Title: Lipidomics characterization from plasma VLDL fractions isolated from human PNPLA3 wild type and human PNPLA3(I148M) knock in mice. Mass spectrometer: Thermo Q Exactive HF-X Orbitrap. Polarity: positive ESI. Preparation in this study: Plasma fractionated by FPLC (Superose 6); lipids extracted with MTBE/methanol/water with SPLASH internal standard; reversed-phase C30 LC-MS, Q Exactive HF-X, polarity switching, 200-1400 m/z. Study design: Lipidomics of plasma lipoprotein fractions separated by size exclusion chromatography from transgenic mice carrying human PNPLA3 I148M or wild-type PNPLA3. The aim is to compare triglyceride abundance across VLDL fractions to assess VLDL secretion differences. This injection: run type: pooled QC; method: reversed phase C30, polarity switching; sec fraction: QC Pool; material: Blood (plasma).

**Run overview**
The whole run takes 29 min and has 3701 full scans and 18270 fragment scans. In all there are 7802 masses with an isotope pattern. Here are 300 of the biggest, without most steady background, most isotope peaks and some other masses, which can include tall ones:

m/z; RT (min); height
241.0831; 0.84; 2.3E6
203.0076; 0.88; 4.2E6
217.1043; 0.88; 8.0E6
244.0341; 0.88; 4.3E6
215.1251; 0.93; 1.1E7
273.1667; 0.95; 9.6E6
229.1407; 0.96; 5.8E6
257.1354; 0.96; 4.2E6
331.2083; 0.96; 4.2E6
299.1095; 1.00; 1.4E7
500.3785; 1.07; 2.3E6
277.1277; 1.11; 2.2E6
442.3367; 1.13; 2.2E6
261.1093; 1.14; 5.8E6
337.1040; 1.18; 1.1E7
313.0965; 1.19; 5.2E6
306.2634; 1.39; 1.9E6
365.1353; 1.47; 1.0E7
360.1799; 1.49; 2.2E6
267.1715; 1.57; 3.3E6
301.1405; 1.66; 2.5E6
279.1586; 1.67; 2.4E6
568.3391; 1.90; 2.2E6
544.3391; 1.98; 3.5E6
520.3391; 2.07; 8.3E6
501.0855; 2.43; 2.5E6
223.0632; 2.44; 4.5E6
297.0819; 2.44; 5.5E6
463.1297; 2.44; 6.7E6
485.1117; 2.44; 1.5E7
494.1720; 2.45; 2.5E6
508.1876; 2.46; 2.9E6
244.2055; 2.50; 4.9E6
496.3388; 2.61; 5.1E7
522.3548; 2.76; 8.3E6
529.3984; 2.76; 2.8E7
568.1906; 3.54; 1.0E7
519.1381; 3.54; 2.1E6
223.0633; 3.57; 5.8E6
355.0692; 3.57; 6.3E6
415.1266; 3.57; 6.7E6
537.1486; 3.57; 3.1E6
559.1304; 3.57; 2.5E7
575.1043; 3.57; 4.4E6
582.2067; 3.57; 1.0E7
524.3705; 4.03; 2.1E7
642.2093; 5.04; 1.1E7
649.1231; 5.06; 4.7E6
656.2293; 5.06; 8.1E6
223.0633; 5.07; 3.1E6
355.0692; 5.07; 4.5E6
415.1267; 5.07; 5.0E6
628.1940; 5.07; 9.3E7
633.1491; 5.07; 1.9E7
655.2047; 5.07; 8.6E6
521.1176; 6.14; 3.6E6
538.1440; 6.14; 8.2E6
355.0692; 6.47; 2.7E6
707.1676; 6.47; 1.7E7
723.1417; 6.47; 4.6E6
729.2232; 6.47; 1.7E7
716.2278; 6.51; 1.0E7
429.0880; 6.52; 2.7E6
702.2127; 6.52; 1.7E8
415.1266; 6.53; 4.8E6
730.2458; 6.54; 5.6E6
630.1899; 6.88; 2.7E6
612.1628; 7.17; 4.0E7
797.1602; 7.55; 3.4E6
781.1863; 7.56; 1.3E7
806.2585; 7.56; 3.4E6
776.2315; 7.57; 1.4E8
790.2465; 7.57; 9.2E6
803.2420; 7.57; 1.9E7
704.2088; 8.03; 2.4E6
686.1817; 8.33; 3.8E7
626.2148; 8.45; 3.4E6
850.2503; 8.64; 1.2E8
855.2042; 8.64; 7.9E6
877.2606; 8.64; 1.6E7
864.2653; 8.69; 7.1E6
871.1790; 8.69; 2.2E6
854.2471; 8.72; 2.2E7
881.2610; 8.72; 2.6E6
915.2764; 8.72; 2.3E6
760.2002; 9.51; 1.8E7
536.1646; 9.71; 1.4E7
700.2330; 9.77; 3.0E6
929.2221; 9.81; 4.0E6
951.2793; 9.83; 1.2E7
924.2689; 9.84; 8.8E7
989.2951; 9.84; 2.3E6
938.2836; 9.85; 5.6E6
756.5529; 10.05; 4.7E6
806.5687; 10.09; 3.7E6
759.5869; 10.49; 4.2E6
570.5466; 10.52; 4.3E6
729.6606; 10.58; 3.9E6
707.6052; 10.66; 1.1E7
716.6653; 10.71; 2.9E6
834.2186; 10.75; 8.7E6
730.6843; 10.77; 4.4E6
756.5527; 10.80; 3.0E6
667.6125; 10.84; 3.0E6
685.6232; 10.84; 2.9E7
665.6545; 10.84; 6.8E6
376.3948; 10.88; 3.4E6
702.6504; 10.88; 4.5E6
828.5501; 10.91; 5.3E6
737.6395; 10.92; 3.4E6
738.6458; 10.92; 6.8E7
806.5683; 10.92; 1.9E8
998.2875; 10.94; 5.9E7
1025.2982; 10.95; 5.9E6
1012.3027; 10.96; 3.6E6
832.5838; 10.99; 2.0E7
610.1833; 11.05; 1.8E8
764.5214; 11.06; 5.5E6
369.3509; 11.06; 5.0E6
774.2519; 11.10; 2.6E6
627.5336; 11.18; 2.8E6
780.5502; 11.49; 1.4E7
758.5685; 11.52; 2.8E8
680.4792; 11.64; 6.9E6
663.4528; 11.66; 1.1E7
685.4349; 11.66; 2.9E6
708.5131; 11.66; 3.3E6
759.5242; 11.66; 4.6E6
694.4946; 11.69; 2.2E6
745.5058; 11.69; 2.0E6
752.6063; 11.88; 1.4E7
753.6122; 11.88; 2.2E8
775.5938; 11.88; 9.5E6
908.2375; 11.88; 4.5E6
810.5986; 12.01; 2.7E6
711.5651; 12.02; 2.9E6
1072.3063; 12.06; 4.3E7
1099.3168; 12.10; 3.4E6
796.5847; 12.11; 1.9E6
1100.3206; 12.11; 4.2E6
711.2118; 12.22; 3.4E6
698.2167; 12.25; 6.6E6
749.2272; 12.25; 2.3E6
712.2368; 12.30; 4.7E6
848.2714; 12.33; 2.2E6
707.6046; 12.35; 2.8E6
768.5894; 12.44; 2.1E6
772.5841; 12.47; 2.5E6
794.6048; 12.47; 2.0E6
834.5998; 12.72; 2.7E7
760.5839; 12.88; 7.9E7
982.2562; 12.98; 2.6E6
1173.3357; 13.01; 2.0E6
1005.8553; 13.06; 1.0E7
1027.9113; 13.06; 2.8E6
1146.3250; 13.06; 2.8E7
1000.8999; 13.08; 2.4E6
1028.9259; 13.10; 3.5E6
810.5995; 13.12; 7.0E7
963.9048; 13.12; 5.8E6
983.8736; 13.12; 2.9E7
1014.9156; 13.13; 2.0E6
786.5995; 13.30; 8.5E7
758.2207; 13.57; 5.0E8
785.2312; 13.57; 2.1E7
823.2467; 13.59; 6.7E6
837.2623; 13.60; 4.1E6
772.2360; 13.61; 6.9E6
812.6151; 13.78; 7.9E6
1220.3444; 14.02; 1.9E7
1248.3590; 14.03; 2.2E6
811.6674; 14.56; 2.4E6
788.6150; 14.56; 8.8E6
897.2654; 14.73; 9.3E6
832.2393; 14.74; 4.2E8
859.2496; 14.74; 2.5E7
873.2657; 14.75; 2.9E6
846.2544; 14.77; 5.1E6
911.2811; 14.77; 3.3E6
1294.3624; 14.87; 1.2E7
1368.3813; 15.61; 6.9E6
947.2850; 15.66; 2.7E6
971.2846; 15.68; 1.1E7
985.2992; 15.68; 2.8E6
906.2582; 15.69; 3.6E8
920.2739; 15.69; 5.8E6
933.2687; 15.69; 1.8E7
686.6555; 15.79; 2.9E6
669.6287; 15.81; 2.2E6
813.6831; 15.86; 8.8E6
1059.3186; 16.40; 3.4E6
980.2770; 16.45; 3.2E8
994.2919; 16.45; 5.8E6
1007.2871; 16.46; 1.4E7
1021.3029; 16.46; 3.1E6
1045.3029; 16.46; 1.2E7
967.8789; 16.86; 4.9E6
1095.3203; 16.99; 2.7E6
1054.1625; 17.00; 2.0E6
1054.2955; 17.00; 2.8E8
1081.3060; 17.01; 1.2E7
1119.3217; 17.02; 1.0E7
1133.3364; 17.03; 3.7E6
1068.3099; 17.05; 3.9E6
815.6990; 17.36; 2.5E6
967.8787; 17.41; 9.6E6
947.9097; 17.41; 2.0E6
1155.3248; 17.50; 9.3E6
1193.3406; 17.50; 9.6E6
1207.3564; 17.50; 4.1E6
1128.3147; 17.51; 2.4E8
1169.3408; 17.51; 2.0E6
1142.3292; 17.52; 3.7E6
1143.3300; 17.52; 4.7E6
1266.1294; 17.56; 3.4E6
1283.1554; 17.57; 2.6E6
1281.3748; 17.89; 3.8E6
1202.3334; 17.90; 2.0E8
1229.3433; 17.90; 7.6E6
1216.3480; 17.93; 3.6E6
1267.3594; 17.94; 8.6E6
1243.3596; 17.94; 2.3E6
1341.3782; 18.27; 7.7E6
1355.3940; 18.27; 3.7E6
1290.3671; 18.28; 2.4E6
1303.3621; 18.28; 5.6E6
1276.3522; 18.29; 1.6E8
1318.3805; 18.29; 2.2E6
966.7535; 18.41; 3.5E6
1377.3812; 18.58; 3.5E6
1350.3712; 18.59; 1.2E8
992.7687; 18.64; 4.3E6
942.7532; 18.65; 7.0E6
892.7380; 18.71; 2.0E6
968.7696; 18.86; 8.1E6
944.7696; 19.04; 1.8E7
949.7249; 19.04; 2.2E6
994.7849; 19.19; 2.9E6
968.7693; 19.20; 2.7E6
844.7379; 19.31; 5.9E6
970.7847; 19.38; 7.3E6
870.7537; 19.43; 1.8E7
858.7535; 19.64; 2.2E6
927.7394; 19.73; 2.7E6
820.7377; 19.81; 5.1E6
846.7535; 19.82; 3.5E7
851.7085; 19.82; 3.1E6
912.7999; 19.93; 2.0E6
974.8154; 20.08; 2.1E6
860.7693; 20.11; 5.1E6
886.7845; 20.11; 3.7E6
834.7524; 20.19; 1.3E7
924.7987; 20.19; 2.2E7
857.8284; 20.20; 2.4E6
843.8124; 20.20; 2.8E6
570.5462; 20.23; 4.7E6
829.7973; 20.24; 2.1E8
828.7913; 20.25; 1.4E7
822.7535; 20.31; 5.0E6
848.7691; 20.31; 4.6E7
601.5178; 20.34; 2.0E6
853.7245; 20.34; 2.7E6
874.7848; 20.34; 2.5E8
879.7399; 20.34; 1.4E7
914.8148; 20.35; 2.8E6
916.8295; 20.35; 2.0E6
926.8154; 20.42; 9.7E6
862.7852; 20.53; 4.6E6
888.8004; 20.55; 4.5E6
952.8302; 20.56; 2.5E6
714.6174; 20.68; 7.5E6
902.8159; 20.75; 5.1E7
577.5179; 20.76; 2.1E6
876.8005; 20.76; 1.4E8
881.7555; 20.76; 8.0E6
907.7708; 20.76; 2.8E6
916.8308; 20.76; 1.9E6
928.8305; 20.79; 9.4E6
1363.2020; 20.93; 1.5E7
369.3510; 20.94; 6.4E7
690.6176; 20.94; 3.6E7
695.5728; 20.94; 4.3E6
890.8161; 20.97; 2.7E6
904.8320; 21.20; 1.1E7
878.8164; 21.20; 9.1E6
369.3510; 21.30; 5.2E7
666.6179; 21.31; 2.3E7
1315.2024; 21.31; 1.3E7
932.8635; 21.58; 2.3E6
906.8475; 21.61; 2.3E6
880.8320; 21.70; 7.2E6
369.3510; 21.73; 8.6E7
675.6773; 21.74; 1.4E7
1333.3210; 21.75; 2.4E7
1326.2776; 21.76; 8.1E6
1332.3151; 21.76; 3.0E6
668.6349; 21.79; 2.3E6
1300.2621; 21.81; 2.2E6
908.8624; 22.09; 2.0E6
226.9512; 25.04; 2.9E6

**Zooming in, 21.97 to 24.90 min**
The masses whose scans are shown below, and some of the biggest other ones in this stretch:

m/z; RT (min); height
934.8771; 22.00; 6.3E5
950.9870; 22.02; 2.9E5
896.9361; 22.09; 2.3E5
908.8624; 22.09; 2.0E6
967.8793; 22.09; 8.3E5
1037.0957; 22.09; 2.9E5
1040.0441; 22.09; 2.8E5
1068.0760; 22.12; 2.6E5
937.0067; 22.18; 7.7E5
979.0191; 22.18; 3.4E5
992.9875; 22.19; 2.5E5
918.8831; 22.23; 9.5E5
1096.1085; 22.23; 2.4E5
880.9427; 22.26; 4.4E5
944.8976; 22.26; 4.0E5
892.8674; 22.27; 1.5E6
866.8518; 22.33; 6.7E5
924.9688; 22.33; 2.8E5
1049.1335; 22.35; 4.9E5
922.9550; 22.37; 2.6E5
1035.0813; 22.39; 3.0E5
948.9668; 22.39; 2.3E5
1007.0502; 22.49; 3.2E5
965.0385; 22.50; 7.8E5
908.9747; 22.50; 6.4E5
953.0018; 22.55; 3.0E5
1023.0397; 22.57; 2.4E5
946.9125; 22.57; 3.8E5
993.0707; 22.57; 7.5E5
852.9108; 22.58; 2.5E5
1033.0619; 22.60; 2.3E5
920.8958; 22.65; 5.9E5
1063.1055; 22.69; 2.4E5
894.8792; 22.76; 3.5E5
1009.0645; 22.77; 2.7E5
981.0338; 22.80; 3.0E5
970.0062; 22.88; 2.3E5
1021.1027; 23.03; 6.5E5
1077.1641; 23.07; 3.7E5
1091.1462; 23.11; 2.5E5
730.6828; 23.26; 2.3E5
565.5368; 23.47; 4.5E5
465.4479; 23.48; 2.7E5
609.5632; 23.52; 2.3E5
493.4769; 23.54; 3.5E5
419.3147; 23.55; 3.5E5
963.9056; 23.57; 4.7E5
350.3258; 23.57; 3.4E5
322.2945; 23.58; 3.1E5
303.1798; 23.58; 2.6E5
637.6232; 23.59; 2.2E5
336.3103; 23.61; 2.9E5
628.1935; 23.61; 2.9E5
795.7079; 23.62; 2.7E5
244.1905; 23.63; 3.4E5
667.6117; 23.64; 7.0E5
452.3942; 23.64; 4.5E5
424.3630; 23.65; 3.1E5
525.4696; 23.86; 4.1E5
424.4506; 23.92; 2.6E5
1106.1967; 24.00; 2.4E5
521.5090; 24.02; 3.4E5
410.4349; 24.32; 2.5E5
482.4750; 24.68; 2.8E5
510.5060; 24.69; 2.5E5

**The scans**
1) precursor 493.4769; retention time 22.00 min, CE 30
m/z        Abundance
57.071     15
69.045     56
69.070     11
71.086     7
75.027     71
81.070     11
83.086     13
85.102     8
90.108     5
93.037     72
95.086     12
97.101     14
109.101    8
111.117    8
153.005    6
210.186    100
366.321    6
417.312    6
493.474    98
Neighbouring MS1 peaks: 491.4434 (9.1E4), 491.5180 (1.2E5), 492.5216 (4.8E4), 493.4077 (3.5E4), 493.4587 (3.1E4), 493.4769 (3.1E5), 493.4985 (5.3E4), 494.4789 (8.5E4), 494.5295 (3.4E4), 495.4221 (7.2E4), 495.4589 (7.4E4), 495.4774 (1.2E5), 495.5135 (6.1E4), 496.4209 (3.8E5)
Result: Fragments with one fitting formula: 111.117 C8H15+, 109.101 C8H13+, 97.101 C7H13+, 95.086 C7H11+, 85.102 C6H13+, 83.086 C6H11+, 81.070 C6H9+, 71.086 C5H11+, 69.070 C5H9+, 69.045 C3H5N2+.

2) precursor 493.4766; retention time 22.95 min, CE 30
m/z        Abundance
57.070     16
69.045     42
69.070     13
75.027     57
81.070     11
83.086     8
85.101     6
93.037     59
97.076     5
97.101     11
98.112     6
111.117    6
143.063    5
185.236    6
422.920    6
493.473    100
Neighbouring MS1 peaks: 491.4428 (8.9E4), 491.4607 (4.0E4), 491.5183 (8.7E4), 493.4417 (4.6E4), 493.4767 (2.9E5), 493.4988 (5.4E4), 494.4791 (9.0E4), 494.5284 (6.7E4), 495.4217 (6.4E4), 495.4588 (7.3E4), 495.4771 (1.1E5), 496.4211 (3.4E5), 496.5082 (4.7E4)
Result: Fragments with one fitting formula: 111.117 C8H15+, 97.101 C7H13+, 97.076 C5H9N2+, 85.101 C6H13+, 83.086 C6H11+, 81.070 C6H9+, 69.070 C5H9+, 69.045 C3H5N2+.

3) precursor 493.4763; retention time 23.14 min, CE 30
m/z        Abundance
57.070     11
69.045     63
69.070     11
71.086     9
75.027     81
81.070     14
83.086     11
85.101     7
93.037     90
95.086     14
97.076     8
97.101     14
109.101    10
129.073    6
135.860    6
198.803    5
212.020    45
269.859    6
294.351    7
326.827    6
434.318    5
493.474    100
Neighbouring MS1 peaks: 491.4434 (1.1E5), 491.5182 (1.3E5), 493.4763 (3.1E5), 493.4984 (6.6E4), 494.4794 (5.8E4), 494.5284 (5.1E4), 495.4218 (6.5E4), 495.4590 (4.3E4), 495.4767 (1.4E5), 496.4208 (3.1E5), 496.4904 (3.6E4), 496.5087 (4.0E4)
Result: Fragments with one fitting formula: 109.101 C8H13+, 97.101 C7H13+, 97.076 C5H9N2+, 95.086 C7H11+, 85.101 C6H13+, 83.086 C6H11+, 81.070 C6H9+, 71.086 C5H11+, 69.070 C5H9+, 69.045 C3H5N2+, 57.070 C4H9+.

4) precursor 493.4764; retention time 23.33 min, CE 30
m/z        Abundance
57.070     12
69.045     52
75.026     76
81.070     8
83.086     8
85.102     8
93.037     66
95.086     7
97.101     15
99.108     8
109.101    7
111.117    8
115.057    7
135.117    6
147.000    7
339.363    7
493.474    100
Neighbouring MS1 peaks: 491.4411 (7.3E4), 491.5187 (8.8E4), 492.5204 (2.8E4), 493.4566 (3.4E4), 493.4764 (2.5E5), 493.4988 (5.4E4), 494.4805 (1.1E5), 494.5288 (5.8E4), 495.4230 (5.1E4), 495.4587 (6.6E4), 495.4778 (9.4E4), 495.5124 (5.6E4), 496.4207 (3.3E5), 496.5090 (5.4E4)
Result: Fragments with one fitting formula: 135.117 C10H15+, 111.117 C8H15+, 109.101 C8H13+, 97.101 C7H13+, 95.086 C7H11+, 85.102 C6H13+, 83.086 C6H11+, 81.070 C6H9+, 69.045 C3H5N2+.

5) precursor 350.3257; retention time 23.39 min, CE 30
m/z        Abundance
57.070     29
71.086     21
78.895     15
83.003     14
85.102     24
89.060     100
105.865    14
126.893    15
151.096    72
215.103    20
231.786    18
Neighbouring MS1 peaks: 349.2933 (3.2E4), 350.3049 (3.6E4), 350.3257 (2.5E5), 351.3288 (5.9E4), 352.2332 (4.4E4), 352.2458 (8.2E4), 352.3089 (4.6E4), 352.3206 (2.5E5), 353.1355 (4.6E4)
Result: Tentatively 2-[2-(2-tridecoxyethoxy)ethoxy]ethanol, CCCCCCCCCCCCCOCCOCCOCCO or a related isomer (C19H40O4, [M+NH4]+). Class: Organooxygen compounds.
Ranked candidates for C19H40O4 [M+NH4]+:
  2-[2-(2-tridecoxyethoxy)ethoxy]ethanol, CCCCCCCCCCCCCOCCOCCOCCO, p=38%
  2-[2-(2-tridecan-2-yloxyethoxy)ethoxy]ethanol, CCCCCCCCCCCC(C)OCCOCCOCCO, p=4%
  not listed, p=58%
Annotated peaks:
  57.070 C4H9+
  71.086 C5H11+
  85.102 C6H13+
  151.096 C6H15O4+

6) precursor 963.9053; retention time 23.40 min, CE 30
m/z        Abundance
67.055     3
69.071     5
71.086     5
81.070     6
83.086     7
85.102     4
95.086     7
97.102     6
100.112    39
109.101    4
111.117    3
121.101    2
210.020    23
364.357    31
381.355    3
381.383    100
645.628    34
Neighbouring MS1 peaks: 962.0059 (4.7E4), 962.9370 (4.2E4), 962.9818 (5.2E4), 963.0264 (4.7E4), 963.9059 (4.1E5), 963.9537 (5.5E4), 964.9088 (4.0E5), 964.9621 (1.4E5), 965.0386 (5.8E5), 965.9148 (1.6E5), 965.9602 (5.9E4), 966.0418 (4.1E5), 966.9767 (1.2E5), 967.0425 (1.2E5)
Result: Fragments with one fitting formula: 100.112 C6H14N+, 97.102 C7H13+, 95.086 C7H11+, 83.086 C6H11+, 81.070 C6H9+.

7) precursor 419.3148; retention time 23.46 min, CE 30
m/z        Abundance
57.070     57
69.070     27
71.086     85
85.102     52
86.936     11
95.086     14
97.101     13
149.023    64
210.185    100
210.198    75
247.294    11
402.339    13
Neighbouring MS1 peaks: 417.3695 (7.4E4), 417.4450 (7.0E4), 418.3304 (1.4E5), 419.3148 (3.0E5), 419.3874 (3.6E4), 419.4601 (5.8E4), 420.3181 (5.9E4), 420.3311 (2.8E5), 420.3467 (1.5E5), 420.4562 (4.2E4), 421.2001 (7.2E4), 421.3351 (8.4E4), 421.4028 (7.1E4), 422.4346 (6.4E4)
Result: The ion is C26H43O4+. A better scan would help confirm this.
Annotated peaks:
  57.070 C4H9+
  69.070 C5H9+
  71.086 C5H11+
  85.102 C6H13+
  95.086 C7H11+
  97.101 C7H13+
  149.023 C8H5O3+

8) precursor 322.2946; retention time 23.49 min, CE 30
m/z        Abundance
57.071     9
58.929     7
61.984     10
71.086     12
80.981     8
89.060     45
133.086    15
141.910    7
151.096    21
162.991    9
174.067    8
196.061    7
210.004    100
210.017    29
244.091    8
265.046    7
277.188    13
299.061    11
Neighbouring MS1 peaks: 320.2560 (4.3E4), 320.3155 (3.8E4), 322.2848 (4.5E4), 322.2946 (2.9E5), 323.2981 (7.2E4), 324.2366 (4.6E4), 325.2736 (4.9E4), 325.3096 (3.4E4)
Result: Ion formula probably C17H40NO4+. This spectrum alone may not be enough to confirm it. Some main peaks are unassigned, so the spectrum may be mixed.

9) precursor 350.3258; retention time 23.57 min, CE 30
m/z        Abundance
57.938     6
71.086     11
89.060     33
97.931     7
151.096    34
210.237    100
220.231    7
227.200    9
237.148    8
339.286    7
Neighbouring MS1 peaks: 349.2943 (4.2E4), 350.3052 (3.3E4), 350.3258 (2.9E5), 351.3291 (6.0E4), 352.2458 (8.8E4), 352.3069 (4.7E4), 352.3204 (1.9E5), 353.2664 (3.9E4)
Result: Ion formula probably C19H44NO4+. Some main peaks are unassigned, so the spectrum may be mixed.

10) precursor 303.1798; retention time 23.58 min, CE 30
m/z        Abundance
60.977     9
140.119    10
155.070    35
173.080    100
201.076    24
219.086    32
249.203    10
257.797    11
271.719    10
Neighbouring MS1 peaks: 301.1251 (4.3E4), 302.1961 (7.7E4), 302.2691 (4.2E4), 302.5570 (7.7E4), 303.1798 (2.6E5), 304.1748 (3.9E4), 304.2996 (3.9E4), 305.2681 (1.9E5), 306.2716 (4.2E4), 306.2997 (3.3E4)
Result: C15H27O6+; most likely C15H26O6 as [M+H]+. No structure assigned.
Annotated peaks:
  155.070 C8H11O3+
  173.080 C8H13O4+
  201.076 C9H13O5+
  219.086 C9H15O6+ (loss of C6H12)

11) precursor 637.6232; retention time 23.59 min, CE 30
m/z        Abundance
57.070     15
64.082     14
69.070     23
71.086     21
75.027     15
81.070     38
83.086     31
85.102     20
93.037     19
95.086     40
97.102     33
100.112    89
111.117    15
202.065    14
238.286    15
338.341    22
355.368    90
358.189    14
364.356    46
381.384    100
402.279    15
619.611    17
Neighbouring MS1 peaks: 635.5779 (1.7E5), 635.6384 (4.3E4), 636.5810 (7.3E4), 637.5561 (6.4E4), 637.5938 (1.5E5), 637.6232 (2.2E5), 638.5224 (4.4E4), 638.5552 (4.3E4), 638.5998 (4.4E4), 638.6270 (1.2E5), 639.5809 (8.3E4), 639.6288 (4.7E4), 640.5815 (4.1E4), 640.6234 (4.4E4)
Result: C40H81N2O3+; most likely C40H80N2O3 as [M+H]+. No structure assigned. Class: Fatty Acyls.
Annotated peaks:
  57.070 C4H9+
  69.070 C5H9+
  71.086 C5H11+
  81.070 C6H9+
  83.086 C6H11+
  85.102 C6H13+
  95.086 C7H11+
  97.102 C7H13+
  100.112 C6H14N+
  111.117 C8H15+
  355.368 C22H47N2O+
  381.384 C24H49N2O+

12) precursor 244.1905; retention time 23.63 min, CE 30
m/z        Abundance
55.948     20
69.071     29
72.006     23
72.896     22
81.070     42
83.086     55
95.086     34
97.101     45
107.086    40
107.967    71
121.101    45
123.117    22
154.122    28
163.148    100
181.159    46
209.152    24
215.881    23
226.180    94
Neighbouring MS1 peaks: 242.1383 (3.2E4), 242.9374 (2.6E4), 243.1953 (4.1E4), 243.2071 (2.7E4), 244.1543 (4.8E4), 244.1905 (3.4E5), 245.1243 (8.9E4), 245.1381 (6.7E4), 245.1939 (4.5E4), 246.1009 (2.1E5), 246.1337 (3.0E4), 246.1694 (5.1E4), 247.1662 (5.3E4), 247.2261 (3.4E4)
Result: C13H26NO3+; most likely C13H25NO3 as [M+H]+. No structure assigned.
Ranked candidates for C13H25NO3 [M+H]+:
  13-amino-13-oxotridecanoic acid, NC(=O)CCCCCCCCCCCC(=O)O (in silico), p=12%
  not listed, p=88%
Annotated peaks:
  69.071 C5H9+
  81.070 C6H9+
  83.086 C6H11+
  95.086 C7H11+
  97.101 C7H13+
  107.086 C8H11+
  121.101 C9H13+
  123.117 C9H15+
  154.122 C9H16NO+ (loss of C4H10O2)
  163.148 C12H19+
  181.159 C12H21O+ (loss of CH5NO2)
  226.180 C13H24NO2+ (loss of H2O)

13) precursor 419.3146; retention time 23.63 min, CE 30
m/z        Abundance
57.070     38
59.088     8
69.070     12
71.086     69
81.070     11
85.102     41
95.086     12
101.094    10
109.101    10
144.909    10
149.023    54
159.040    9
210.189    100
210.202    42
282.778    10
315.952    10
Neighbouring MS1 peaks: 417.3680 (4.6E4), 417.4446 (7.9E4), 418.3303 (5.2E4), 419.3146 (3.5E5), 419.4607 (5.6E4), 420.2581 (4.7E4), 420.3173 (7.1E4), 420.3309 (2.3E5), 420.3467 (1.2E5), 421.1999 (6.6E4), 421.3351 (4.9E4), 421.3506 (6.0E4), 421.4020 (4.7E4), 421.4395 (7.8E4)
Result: The ion is C26H43O4+. Class: Benzene and substituted derivatives. A better scan would help confirm this.
Annotated peaks:
  57.070 C4H9+
  69.070 C5H9+
  71.086 C5H11+
  81.070 C6H9+
  85.102 C6H13+
  95.086 C7H11+
  109.101 C8H13+
  149.023 C8H5O3+

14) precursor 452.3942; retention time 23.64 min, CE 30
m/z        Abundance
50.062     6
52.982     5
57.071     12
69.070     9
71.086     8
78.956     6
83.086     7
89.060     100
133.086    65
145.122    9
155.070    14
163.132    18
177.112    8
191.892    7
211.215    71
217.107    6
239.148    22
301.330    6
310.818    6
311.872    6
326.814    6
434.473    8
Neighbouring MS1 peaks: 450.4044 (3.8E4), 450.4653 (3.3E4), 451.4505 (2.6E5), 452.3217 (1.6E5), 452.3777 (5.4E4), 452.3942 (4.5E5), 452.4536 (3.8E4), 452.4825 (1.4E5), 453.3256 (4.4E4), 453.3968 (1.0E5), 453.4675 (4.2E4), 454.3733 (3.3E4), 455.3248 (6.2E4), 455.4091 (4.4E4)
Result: [M+NH4]+ of C24H50O6; probably CCCCCCCCCCCCCCOCCOCCOCCOCCOCCO or a near isomer. Class: Organooxygen compounds. A better scan would help confirm this.
Annotated peaks:
  57.071 C4H9+
  69.070 C5H9+
  71.086 C5H11+
  83.086 C6H11+
  145.122 C8H17O2+
  155.070 C8H11O3+
  163.132 C8H19O3+
  239.148 C10H23O6+

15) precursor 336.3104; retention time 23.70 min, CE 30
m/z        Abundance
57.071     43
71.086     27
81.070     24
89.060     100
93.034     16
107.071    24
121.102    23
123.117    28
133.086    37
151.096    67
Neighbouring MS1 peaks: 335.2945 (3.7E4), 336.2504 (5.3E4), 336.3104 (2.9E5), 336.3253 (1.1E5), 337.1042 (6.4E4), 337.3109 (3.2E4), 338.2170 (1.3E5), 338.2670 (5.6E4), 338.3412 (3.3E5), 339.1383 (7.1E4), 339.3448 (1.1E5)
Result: [M+NH4]+ of C18H38O4: Triethylene Glycol Monododecyl Ether, CCCCCCCCCCCCOCCOCCOCCO, or an isomer much like it. Class: Organooxygen compounds.
Ranked candidates for C18H38O4 [M+NH4]+:
  Triethylene Glycol Monododecyl Ether, CCCCCCCCCCCCOCCOCCOCCO, p=38%
  2-[2-[2-(10-methylundecoxy)ethoxy]ethoxy]ethanol, CC(C)CCCCCCCCCOCCOCCOCCO, p=3%
  not listed, p=59%
Annotated peaks:
  57.071 C4H9+
  71.086 C5H11+
  81.070 C6H9+
  107.071 C4H11O3+
  121.102 C9H13+
  123.117 C9H15+
  151.096 C6H15O4+

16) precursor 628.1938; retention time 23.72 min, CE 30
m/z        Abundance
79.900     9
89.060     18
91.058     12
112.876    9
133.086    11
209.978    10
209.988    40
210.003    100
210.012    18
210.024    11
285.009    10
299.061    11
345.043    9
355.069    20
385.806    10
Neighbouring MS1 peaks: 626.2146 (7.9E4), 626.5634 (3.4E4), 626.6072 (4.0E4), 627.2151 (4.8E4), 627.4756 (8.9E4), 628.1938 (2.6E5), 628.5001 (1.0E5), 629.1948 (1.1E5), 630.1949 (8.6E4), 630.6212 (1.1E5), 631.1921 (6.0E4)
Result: Fragments with one fitting formula: 133.086 C6H13O3+, 89.060 C4H9O2+. Commonly read as 89.060 (polyethylene glycol unit), though other structures fit.

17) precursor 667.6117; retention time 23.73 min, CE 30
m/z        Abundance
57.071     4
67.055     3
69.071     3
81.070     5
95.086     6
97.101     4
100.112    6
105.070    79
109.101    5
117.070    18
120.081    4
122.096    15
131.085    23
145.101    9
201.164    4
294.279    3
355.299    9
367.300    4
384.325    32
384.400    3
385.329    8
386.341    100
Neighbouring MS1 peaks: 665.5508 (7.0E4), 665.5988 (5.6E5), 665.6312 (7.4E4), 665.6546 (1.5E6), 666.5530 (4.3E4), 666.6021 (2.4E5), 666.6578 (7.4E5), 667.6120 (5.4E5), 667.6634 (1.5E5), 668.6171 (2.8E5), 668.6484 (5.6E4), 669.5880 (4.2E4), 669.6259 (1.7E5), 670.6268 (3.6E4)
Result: Fragments with one fitting formula: 131.085 C10H11+, 122.096 C8H12N+, 117.070 C9H9+, 105.070 C8H9+, 100.112 C6H14N+, 95.086 C7H11+, 81.070 C6H9+.

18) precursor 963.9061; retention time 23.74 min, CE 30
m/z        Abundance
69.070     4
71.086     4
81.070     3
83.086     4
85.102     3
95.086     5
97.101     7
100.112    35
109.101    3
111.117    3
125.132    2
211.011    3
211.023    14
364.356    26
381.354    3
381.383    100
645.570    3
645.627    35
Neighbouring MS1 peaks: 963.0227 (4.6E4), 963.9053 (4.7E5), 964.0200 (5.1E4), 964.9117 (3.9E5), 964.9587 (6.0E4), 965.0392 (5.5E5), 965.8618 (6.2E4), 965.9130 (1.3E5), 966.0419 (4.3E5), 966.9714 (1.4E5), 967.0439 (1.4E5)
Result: Fragments with one fitting formula: 100.112 C6H14N+, 97.101 C7H13+.

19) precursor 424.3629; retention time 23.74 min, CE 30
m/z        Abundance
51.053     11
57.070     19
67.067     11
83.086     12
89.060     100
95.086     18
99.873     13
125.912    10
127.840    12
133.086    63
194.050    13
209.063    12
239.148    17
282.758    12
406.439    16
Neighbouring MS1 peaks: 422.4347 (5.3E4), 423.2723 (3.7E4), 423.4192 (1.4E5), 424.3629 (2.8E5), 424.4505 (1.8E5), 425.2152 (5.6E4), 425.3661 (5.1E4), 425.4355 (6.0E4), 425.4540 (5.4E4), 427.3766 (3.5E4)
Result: [M+NH4]+ of C22H46O6; probably Laureth-5, CCCCCCCCCCCCOCCOCCOCCOCCOCCO or a near isomer.
Ranked candidates for C22H46O6 [M+NH4]+:
  Laureth-5, CCCCCCCCCCCCOCCOCCOCCOCCOCCO, p=17%
  not listed, p=83%
Annotated peaks:
  57.070 C4H9+
  83.086 C6H11+
  95.086 C7H11+

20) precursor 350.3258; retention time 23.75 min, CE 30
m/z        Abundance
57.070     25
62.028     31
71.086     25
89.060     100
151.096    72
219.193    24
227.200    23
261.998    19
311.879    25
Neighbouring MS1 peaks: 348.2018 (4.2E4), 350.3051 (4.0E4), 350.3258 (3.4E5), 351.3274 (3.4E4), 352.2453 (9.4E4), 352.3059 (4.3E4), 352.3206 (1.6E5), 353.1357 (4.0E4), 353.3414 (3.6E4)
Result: Tentatively 2-[2-(2-tridecoxyethoxy)ethoxy]ethanol, CCCCCCCCCCCCCOCCOCCOCCO or a related isomer (C19H40O4, [M+NH4]+). Class: Organooxygen compounds.
Ranked candidates for C19H40O4 [M+NH4]+:
  2-[2-(2-tridecoxyethoxy)ethoxy]ethanol, CCCCCCCCCCCCCOCCOCCOCCO, p=37%
  2-[2-(2-tridecan-2-yloxyethoxy)ethoxy]ethanol, CCCCCCCCCCCC(C)OCCOCCOCCO, p=4%
  not listed, p=59%
Annotated peaks:
  57.070 C4H9+
  71.086 C5H11+
  151.096 C6H15O4+

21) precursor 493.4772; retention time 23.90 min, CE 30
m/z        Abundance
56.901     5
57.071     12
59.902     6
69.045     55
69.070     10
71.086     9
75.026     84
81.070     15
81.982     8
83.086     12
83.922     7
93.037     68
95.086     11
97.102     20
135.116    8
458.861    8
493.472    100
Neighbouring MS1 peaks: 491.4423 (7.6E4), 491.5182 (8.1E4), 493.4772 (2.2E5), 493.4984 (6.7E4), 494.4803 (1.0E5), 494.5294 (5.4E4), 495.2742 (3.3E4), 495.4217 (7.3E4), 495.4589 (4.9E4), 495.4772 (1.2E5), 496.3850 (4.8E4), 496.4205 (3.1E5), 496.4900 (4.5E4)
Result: Fragments with one fitting formula: 97.102 C7H13+, 95.086 C7H11+, 83.086 C6H11+, 81.070 C6H9+, 71.086 C5H11+, 69.070 C5H9+, 69.045 C3H5N2+.

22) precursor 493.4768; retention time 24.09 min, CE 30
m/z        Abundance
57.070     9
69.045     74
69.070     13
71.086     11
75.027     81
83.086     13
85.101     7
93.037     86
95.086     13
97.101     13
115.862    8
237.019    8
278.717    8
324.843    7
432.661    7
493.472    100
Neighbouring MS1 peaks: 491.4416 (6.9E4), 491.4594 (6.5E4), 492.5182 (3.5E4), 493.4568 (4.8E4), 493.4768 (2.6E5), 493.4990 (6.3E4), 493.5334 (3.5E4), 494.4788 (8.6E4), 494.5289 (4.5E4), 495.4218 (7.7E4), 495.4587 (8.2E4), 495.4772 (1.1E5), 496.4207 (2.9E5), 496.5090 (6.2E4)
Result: Fragments with one fitting formula: 97.101 C7H13+, 95.086 C7H11+, 85.101 C6H13+, 83.086 C6H11+, 71.086 C5H11+, 69.070 C5H9+, 69.045 C3H5N2+, 57.070 C4H9+.

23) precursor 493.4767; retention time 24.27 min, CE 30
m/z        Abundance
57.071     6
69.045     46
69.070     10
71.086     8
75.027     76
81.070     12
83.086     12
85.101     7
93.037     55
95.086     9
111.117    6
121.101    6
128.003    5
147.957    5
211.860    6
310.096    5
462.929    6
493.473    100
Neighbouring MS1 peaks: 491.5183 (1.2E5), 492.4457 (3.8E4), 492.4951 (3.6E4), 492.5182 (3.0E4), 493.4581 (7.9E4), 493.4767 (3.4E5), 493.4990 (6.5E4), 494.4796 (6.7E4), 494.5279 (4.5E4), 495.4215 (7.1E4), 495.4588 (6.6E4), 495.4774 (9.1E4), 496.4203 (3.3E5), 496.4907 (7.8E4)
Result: Fragments with one fitting formula: 121.101 C9H13+, 111.117 C8H15+, 95.086 C7H11+, 85.101 C6H13+, 83.086 C6H11+, 81.070 C6H9+, 71.086 C5H11+, 69.070 C5H9+, 69.045 C3H5N2+.

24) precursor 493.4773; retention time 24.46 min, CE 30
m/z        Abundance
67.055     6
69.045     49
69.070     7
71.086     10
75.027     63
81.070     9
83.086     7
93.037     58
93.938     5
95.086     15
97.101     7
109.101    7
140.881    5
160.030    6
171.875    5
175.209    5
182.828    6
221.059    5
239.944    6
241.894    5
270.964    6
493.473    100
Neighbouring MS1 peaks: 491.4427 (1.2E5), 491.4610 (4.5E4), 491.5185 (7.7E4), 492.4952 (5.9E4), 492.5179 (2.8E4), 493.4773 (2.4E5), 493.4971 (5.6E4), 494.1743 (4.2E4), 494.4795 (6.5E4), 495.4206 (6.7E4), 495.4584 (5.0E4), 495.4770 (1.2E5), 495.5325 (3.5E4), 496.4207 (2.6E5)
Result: Fragments with one fitting formula: 109.101 C8H13+, 97.101 C7H13+, 95.086 C7H11+, 83.086 C6H11+, 81.070 C6H9+, 69.070 C5H9+, 69.045 C3H5N2+, 67.055 C5H7+.

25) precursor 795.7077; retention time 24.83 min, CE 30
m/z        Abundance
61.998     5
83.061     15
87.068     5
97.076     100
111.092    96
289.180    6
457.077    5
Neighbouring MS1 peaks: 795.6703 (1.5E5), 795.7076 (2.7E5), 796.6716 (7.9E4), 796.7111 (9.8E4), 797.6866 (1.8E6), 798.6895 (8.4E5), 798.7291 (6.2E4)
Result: Fragments with one fitting formula: 111.092 C6H11N2+, 97.076 C5H9N2+, 83.061 C4H7N2+.

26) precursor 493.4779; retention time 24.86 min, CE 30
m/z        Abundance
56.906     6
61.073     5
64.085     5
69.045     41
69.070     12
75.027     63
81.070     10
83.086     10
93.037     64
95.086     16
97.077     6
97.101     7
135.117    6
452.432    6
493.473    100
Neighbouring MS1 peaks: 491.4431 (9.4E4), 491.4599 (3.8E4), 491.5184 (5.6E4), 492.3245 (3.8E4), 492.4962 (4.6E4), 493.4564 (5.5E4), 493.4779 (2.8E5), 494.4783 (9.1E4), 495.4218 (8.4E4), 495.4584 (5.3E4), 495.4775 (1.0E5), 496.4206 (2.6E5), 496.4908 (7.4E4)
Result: Fragments with one fitting formula: 135.117 C10H15+, 97.101 C7H13+, 95.086 C7H11+, 83.086 C6H11+, 81.070 C6H9+, 69.070 C5H9+, 69.045 C3H5N2+.

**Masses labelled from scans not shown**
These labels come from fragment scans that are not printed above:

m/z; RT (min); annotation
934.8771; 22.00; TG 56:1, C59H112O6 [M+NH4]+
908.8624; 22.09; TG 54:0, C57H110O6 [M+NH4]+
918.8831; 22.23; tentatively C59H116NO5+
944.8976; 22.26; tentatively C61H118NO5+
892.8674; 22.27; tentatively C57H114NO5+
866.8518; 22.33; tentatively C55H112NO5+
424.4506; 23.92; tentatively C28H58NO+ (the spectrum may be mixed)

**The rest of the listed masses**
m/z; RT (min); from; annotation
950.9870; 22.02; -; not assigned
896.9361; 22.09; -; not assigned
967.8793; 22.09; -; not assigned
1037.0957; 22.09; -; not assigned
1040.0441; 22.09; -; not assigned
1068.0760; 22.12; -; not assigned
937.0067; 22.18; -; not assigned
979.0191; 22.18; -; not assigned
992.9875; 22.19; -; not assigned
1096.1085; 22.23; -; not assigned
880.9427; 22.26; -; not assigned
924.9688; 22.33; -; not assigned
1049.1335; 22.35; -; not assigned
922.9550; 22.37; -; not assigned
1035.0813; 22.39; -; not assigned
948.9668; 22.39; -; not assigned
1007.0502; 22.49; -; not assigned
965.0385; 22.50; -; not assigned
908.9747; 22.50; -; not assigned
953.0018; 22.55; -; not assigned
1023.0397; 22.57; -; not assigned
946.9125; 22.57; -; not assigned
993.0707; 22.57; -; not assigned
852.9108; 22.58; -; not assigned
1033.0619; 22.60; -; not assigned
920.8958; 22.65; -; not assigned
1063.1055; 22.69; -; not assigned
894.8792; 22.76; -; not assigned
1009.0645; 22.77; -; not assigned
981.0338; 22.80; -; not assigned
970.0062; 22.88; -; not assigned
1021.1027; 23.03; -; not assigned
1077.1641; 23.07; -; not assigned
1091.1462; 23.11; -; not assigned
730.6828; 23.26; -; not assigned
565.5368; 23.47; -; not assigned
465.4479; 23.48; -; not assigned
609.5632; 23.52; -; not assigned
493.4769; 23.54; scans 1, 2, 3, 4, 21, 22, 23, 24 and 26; not assigned
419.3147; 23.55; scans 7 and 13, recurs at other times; probably C26H43O4+ (perhaps background, or a peak's tail)
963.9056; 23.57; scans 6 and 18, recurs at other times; not assigned (perhaps background, or a peak's tail)
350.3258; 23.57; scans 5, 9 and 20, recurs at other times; tentatively 2-[2-(2-tridecoxyethoxy)ethoxy]ethanol or an isomer, C19H40O4 [M+NH4]+, usually a lab contaminant (perhaps background, or a peak's tail)
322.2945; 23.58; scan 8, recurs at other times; tentatively C17H40NO4+ (the spectrum may be mixed) (perhaps background, or a peak's tail)
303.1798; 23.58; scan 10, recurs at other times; probably C15H26O6 [M+H]+ (perhaps background, or a peak's tail)
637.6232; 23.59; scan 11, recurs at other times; probably C40H80N2O3 [M+H]+ (perhaps background, or a peak's tail)
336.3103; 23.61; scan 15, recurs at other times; Triethylene Glycol Monododecyl Ether or an isomer, C18H38O4 [M+NH4]+, usually a lab contaminant (perhaps background, or a peak's tail)
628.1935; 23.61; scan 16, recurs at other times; not assigned (perhaps background, or a peak's tail)
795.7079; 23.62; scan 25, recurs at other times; not assigned (perhaps background, or a peak's tail)
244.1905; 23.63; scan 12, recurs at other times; probably C13H25NO3 [M+H]+ (perhaps background, or a peak's tail)
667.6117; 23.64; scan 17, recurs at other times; not assigned (perhaps background, or a peak's tail)
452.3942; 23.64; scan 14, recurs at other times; likely CCCCCCCCCCCCCCOCCOCCOCCOCCOCCO or an isomer, C24H50O6 [M+NH4]+, usually a lab contaminant (perhaps background, or a peak's tail)
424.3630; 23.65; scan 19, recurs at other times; likely Laureth-5 or an isomer, C22H46O6 [M+NH4]+, usually a lab contaminant (perhaps background, or a peak's tail)
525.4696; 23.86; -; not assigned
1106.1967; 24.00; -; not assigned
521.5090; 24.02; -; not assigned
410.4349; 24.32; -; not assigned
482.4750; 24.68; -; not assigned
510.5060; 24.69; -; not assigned